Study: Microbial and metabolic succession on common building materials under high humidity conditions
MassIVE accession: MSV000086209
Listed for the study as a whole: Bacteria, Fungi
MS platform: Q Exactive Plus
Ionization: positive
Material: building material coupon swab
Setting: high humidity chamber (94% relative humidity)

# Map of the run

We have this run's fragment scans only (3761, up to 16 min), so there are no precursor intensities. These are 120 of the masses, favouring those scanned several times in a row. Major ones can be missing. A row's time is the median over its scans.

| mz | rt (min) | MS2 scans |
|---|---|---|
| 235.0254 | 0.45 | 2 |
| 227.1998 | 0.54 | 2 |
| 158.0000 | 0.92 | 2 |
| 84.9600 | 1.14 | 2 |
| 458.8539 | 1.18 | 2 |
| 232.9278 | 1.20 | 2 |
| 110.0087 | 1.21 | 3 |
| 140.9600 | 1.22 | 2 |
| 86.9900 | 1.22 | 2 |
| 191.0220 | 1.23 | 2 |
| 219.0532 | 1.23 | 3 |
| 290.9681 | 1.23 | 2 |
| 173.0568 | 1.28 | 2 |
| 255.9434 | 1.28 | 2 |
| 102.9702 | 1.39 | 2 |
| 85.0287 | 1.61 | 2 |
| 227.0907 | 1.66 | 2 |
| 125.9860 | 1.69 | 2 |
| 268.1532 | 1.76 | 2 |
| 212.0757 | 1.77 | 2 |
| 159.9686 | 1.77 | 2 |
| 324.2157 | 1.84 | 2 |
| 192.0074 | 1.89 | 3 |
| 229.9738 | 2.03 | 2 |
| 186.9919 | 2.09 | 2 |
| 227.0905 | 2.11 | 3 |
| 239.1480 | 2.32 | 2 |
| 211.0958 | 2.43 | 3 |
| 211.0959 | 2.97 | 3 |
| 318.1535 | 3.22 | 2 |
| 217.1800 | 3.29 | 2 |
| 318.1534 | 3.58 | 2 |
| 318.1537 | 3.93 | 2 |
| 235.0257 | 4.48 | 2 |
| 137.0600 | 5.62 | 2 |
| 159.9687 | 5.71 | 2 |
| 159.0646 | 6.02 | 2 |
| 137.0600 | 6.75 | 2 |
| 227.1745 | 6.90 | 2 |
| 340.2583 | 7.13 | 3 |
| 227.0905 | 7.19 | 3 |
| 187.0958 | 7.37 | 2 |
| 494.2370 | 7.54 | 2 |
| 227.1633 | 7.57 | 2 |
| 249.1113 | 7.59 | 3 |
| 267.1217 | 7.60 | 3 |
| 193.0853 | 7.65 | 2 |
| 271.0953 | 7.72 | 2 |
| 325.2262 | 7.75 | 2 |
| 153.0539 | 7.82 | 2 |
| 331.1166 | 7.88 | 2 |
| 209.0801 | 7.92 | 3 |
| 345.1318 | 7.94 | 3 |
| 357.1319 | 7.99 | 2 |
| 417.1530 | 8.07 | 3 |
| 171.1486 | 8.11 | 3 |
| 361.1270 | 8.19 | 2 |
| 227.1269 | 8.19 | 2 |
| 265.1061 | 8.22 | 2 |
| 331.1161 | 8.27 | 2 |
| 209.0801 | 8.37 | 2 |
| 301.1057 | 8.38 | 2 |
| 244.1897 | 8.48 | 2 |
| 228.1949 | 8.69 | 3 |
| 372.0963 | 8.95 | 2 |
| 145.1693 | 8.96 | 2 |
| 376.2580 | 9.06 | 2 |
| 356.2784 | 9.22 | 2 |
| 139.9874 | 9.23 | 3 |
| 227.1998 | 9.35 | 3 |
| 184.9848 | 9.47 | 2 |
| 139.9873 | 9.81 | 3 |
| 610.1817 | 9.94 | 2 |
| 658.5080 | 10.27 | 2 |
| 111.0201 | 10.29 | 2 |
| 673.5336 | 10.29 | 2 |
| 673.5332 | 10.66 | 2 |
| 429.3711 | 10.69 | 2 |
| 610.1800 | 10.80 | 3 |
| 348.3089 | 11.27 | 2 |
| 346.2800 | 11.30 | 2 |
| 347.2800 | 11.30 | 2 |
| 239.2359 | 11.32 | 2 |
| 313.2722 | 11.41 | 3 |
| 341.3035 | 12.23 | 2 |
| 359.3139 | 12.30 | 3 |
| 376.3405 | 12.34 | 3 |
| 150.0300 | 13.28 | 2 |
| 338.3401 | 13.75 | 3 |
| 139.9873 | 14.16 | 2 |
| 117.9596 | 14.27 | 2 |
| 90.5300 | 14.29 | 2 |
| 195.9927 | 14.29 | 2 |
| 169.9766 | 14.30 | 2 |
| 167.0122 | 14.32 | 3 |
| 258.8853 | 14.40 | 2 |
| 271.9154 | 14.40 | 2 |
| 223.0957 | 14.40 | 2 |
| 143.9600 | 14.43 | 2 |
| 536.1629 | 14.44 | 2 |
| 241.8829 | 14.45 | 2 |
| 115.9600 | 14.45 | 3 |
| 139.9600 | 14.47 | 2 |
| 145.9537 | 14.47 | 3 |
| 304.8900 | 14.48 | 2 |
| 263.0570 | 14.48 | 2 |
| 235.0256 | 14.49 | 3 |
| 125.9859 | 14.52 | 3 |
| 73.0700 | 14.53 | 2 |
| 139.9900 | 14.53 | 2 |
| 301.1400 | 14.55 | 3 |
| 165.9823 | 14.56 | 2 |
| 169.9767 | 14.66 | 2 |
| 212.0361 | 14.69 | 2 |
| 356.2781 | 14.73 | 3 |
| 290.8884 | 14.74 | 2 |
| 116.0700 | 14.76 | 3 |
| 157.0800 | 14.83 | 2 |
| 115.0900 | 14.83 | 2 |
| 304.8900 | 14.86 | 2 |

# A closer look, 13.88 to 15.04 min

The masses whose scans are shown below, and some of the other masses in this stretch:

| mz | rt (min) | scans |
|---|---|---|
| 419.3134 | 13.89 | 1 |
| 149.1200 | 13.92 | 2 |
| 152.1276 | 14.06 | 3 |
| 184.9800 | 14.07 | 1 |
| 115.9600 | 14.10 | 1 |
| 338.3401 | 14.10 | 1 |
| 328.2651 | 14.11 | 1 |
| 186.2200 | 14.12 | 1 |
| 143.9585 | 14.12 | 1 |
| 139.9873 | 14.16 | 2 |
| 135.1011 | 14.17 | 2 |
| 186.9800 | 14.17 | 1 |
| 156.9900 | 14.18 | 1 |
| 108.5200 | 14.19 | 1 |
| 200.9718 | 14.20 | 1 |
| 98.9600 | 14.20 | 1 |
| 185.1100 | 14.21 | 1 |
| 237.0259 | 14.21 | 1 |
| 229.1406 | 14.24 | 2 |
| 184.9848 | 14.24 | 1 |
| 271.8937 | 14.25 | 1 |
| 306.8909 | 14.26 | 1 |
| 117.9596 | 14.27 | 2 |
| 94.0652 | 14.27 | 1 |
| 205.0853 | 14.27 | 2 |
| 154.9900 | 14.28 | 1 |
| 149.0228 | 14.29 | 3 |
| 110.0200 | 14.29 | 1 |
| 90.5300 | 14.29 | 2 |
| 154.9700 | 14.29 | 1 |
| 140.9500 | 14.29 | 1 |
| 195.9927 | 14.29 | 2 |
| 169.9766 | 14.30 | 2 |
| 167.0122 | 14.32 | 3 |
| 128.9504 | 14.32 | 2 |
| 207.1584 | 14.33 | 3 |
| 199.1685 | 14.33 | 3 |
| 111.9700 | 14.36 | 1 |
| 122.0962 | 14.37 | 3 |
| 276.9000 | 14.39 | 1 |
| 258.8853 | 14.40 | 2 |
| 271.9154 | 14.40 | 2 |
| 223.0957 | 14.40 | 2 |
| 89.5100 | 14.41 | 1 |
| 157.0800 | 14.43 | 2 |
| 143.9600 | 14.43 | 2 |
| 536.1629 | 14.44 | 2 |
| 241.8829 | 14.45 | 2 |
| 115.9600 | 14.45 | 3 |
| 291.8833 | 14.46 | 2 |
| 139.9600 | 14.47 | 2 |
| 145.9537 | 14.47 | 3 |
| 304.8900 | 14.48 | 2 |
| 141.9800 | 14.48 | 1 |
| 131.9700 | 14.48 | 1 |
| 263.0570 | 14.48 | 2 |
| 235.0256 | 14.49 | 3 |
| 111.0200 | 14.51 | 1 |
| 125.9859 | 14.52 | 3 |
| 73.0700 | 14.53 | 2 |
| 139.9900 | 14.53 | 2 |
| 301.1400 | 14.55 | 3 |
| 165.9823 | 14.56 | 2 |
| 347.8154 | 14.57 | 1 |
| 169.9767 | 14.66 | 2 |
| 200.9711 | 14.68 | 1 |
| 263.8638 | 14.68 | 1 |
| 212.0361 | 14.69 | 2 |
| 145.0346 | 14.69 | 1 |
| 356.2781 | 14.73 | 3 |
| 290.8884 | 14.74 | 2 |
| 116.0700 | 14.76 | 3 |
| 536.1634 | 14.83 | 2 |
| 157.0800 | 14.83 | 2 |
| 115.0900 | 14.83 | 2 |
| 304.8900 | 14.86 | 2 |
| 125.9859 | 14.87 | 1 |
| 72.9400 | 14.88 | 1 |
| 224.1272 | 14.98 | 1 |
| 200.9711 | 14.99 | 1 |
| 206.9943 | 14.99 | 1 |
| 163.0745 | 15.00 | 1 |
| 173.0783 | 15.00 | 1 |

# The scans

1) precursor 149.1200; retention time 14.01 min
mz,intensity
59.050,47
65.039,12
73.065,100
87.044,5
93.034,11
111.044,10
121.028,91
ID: No formula scored well. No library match.

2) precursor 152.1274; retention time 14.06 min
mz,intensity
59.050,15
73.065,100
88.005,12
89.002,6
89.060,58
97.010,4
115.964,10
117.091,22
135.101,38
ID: Tentatively 2-(2-Ethoxyethoxy)ethanol, CCOCCOCCO (C6H14O3, [M+NH4]+). Likely class: Organooxygen compounds.
Annotated peaks: 59.050 = C3H7O+ | 73.065 = C4H9O+ | 89.060 = C4H9O2+ | 117.091 = C6H13O2+ loss of H2O + NH3 | 135.101 = C6H15O3+ loss of NH3
Structure candidates for C6H14O3 [M+NH4]+, most likely first: 2-(2-Ethoxyethoxy)ethanol, CCOCCOCCO (64%) | something else (36%)

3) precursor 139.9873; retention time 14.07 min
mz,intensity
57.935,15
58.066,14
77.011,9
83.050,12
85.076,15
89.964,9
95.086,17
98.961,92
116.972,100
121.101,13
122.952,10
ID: No formula scored well. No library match.

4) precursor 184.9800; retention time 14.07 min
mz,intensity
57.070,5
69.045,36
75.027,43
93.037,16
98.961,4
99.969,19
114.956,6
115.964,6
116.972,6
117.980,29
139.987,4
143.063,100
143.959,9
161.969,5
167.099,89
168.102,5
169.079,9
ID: Reads as inorganic or metal-containing ion. A better scan would help confirm this.

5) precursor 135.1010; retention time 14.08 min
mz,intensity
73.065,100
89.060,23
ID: Likely 2-(2-Ethoxyethoxy)ethanol, CCOCCOCCO (C6H14O3, [M+H]+). Likely class: Organooxygen compounds.
Annotated peaks: 73.065 = C4H9O+ (*CCOCC) | 89.060 = C4H9O2+ loss of C2H6O
Structure candidates for C6H14O3 [M+H]+, most likely first: 2-(2-Ethoxyethoxy)ethanol, CCOCCOCCO (80%) | something else (20%)

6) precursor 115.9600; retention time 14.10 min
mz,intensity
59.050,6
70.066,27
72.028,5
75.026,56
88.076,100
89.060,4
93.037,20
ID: No formula scored well. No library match.

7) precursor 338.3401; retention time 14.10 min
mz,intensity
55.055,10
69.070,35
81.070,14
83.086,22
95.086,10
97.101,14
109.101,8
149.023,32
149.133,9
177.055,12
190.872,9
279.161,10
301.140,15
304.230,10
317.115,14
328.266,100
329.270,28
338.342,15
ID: Composition C22H44NO+; not identified further. Some main peaks are unassigned, so the spectrum may be mixed.

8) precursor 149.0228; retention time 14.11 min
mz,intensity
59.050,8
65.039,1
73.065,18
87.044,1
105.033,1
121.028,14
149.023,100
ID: Composition C8H5O3+; not identified further.

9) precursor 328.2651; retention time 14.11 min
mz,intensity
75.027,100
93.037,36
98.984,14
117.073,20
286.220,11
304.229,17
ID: Losses from the precursor: C3H6 to 286.220. Candidate ion formulas, none certain: C19H38NOS+, score 0.32. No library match.

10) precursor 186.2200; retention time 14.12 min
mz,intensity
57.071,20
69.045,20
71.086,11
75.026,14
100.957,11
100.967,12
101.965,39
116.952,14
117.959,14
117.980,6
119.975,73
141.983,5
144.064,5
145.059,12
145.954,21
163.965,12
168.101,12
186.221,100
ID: Tentative composition C12H28N+. Some main peaks are unassigned, so the spectrum may be mixed.

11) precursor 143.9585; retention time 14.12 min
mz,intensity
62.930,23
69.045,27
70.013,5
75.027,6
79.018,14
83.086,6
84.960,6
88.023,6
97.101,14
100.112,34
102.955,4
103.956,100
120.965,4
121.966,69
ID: Reads as inorganic or metal-containing ion. A better scan would help confirm this.

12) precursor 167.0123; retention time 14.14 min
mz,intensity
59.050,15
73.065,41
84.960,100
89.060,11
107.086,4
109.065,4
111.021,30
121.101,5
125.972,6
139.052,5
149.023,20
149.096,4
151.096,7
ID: Reads as inorganic or metal-containing ion. A better scan would help confirm this.

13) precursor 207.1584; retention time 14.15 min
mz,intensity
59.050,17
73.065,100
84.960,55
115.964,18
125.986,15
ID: Ion C10H23O4+, likely [M+H]+ of C10H22O4; structure open. Likely class: Organooxygen compounds. A better scan would help confirm this.
Annotated peaks: 59.050 = C3H7O+ | 73.065 = C4H9O+
Structure candidates for C10H22O4 [M+H]+, most likely first: COCC(C)OCC(C)OCC(C)O (39%) | 2-[2-(2-methoxypropoxy)propoxy]propan-1-ol, COC(C)COC(C)COC(C)CO (9%) | 2-[1-(1-methoxypropan-2-yloxy)propan-2-yloxy]propan-1-ol, COCC(C)OCC(C)OC(C)CO (3%) | 1-[1-(2-methoxypropoxy)propan-2-yloxy]propan-2-ol, COC(C)COCC(C)OCC(C)O (3%) | something else (46%)

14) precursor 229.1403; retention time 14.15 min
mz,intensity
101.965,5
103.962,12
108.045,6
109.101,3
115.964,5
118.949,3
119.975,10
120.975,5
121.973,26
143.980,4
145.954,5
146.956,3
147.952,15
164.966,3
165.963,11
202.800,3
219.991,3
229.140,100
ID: Reads as inorganic or metal-containing ion.

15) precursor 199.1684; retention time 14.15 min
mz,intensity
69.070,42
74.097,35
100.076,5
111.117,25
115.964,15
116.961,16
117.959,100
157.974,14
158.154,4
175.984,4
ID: Ion C12H23O2+, likely [M+H]+ of C12H22O2; structure open. Some main peaks are unassigned, so the spectrum may be mixed.

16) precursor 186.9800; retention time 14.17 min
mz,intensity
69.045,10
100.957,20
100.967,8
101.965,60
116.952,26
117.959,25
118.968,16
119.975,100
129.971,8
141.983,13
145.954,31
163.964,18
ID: Reads as inorganic or metal-containing ion.

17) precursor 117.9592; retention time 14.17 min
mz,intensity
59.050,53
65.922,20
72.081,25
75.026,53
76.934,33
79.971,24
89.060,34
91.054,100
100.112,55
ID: No formula scored well. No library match.

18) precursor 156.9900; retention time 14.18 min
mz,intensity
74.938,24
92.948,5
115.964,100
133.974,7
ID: Reads as inorganic or metal-containing ion.

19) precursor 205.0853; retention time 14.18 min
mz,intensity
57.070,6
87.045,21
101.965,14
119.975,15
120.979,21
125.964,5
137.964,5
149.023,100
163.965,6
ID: Tentative composition C12H13O3+.
Annotated peaks: 57.070 = C4H9+ | 87.045 = C4H7O2+ | 149.023 = C8H5O3+ loss of C4H8
Structure candidates for C12H14O4 [M+H-H2O]+, most likely first: Monobutyl phthalate, CCCCOC(=O)c1ccccc1C(=O)O (29%) | something else (71%)

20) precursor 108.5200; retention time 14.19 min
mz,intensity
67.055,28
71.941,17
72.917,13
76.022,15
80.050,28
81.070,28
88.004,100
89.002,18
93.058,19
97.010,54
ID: No formula scored well. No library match.

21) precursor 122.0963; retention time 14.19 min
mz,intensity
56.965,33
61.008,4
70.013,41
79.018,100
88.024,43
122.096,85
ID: Tentative composition C8H12N+. The call may need more than this one scan. Some main peaks are unassigned, so the spectrum may be mixed.

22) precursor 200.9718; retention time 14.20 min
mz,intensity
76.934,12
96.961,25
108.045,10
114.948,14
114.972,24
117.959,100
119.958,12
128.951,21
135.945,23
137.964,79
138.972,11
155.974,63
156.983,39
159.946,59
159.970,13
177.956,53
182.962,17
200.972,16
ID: Reads as inorganic or metal-containing ion.

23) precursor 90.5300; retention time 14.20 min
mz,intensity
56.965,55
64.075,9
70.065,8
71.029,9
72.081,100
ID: No formula scored well. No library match.

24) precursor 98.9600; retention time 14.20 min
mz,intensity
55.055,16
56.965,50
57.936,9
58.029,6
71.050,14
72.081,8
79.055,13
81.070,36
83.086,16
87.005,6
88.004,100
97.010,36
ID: No formula scored well. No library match.

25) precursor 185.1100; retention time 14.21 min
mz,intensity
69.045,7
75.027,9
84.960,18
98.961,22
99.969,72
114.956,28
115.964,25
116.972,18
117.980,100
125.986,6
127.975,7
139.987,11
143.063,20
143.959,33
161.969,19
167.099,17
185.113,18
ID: Losses from the precursor: H2O to 167.099, C3H6 to 143.063. Low-mass fragments fit 69.045 C3H5N2+. No formula scored well. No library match.

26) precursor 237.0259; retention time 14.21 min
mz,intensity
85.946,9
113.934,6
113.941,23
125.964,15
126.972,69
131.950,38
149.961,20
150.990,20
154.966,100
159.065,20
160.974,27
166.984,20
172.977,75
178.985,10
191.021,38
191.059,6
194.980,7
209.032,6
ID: Reads as inorganic or metal-containing ion.

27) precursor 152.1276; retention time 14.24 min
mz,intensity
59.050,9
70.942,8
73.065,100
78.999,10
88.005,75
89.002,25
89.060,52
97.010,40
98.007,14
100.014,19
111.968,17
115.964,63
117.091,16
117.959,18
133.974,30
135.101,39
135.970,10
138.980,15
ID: Tentatively 2-(2-Ethoxyethoxy)ethanol, CCOCCOCCO (C6H14O3, [M+NH4]+). Some main peaks are unassigned, so the spectrum may be mixed.

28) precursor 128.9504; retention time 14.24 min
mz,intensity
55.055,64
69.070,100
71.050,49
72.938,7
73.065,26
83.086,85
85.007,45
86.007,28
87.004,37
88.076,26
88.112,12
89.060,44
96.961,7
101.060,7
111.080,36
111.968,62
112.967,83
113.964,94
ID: No formula scored well. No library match.

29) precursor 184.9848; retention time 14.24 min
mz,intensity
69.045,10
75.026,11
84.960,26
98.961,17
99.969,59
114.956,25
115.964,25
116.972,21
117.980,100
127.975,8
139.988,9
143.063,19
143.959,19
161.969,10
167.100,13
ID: Reads as inorganic or metal-containing ion.

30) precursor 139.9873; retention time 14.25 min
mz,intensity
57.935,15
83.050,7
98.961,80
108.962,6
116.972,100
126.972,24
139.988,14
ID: Reads as inorganic or metal-containing ion.

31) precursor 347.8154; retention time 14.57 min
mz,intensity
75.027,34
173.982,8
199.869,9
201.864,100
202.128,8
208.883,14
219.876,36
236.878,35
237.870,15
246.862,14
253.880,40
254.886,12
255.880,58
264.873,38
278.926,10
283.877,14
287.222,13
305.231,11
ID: Reads as inorganic or metal-containing ion.

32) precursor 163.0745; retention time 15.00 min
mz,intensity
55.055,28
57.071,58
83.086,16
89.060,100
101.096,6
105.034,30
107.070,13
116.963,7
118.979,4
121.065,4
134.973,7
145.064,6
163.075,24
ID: Composition C10H11O2+; not identified further. May be an in-source fragment.

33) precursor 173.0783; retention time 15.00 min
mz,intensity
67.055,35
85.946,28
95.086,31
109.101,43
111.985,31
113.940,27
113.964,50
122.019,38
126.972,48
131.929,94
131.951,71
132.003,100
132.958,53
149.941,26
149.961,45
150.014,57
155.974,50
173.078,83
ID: Tentative composition C6H14NaO4+. Another ion of the same compound would help confirm this. Some main peaks are unassigned, so the spectrum may be mixed.

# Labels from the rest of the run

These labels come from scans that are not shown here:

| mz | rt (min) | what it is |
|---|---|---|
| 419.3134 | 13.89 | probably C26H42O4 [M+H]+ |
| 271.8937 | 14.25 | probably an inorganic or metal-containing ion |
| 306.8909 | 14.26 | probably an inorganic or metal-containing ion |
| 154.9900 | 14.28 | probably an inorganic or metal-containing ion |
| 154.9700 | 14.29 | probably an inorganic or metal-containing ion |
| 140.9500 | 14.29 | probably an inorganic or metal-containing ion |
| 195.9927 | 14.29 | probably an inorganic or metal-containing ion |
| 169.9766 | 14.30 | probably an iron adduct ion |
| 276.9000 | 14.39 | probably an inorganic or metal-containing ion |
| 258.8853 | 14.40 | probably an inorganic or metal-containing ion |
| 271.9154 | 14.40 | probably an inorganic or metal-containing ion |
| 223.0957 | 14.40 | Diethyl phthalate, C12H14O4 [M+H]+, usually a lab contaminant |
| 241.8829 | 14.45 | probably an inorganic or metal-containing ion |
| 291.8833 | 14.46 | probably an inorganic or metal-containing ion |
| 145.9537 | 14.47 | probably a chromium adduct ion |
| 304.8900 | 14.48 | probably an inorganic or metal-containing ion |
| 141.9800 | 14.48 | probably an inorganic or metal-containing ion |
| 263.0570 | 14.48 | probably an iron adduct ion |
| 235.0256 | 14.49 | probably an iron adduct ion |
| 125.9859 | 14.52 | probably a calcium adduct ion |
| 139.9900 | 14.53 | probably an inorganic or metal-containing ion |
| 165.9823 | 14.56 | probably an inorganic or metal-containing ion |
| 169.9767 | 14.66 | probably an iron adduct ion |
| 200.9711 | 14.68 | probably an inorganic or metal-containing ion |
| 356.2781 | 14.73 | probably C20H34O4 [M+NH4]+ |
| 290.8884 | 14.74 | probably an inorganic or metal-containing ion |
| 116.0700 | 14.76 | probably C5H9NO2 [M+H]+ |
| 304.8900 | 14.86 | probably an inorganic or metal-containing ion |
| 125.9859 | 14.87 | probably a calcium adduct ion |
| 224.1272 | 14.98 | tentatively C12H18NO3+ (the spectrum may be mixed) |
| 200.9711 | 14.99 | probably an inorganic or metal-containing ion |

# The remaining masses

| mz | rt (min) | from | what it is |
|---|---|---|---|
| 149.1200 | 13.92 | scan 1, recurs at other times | not assigned (perhaps background, or a peak's tail) |
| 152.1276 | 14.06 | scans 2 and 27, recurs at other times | tentatively 2-(2-Ethoxyethoxy)ethanol, C6H14O3 [M+NH4]+, usually a lab contaminant (perhaps background, or a peak's tail) |
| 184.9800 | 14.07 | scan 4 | probably an inorganic or metal-containing ion |
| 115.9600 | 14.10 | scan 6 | not assigned |
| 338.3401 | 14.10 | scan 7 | probably C22H44NO+ (the spectrum may be mixed) |
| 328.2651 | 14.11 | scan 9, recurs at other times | not assigned (perhaps background, or a peak's tail) |
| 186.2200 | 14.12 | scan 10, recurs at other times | tentatively C12H28N+ (the spectrum may be mixed) (perhaps background, or a peak's tail) |
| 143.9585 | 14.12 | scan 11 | probably an inorganic or metal-containing ion |
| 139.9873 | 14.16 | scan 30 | probably an inorganic or metal-containing ion |
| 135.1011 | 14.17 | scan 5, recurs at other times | likely 2-(2-Ethoxyethoxy)ethanol, C6H14O3 [M+H]+, usually a lab contaminant (perhaps background, or a peak's tail) |
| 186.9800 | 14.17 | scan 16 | probably an inorganic or metal-containing ion |
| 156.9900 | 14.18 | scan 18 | probably an inorganic or metal-containing ion |
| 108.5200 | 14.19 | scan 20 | not assigned |
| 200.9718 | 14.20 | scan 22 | probably an inorganic or metal-containing ion |
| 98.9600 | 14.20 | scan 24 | not assigned |
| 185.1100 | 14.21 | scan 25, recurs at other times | not assigned (perhaps background, or a peak's tail) |
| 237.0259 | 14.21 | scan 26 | probably an inorganic or metal-containing ion |
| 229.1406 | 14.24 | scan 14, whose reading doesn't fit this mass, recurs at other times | not assigned (perhaps background, or a peak's tail) |
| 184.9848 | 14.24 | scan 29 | probably an inorganic or metal-containing ion |
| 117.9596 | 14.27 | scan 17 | not assigned |
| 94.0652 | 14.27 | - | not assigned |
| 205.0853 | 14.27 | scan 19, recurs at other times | tentatively C12H13O3+ (perhaps background, or a peak's tail) |
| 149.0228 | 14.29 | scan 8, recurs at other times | probably C8H5O3+ (perhaps background, or a peak's tail) |
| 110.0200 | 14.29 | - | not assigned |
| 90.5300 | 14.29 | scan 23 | not assigned |
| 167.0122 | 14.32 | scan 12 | probably an inorganic or metal-containing ion |
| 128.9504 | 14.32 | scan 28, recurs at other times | not assigned (perhaps background, or a peak's tail) |
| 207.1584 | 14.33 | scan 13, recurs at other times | probably C10H22O4 [M+H]+ (perhaps background, or a peak's tail) |
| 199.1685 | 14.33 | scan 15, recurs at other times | probably C12H22O2 [M+H]+ (the spectrum may be mixed) (perhaps background, or a peak's tail) |
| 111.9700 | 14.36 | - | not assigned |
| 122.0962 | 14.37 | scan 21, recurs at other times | tentatively C8H12N+ (the spectrum may be mixed) (perhaps background, or a peak's tail) |
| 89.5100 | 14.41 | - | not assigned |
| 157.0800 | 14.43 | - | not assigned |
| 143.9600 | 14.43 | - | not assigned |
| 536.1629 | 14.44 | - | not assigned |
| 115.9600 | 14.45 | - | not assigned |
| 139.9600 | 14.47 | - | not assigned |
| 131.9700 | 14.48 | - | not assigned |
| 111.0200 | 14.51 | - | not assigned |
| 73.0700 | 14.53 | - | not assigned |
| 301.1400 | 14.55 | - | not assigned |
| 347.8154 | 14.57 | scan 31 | probably an inorganic or metal-containing ion |
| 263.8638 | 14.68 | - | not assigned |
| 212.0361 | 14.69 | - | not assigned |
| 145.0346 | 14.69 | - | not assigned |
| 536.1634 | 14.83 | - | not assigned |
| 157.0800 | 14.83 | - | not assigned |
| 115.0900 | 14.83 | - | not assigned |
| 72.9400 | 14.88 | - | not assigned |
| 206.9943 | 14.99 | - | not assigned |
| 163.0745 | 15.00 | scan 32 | probably C10H11O2+ |
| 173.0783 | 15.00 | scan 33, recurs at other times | tentatively C6H14NaO4+ (the spectrum may be mixed) (perhaps background, or a peak's tail) |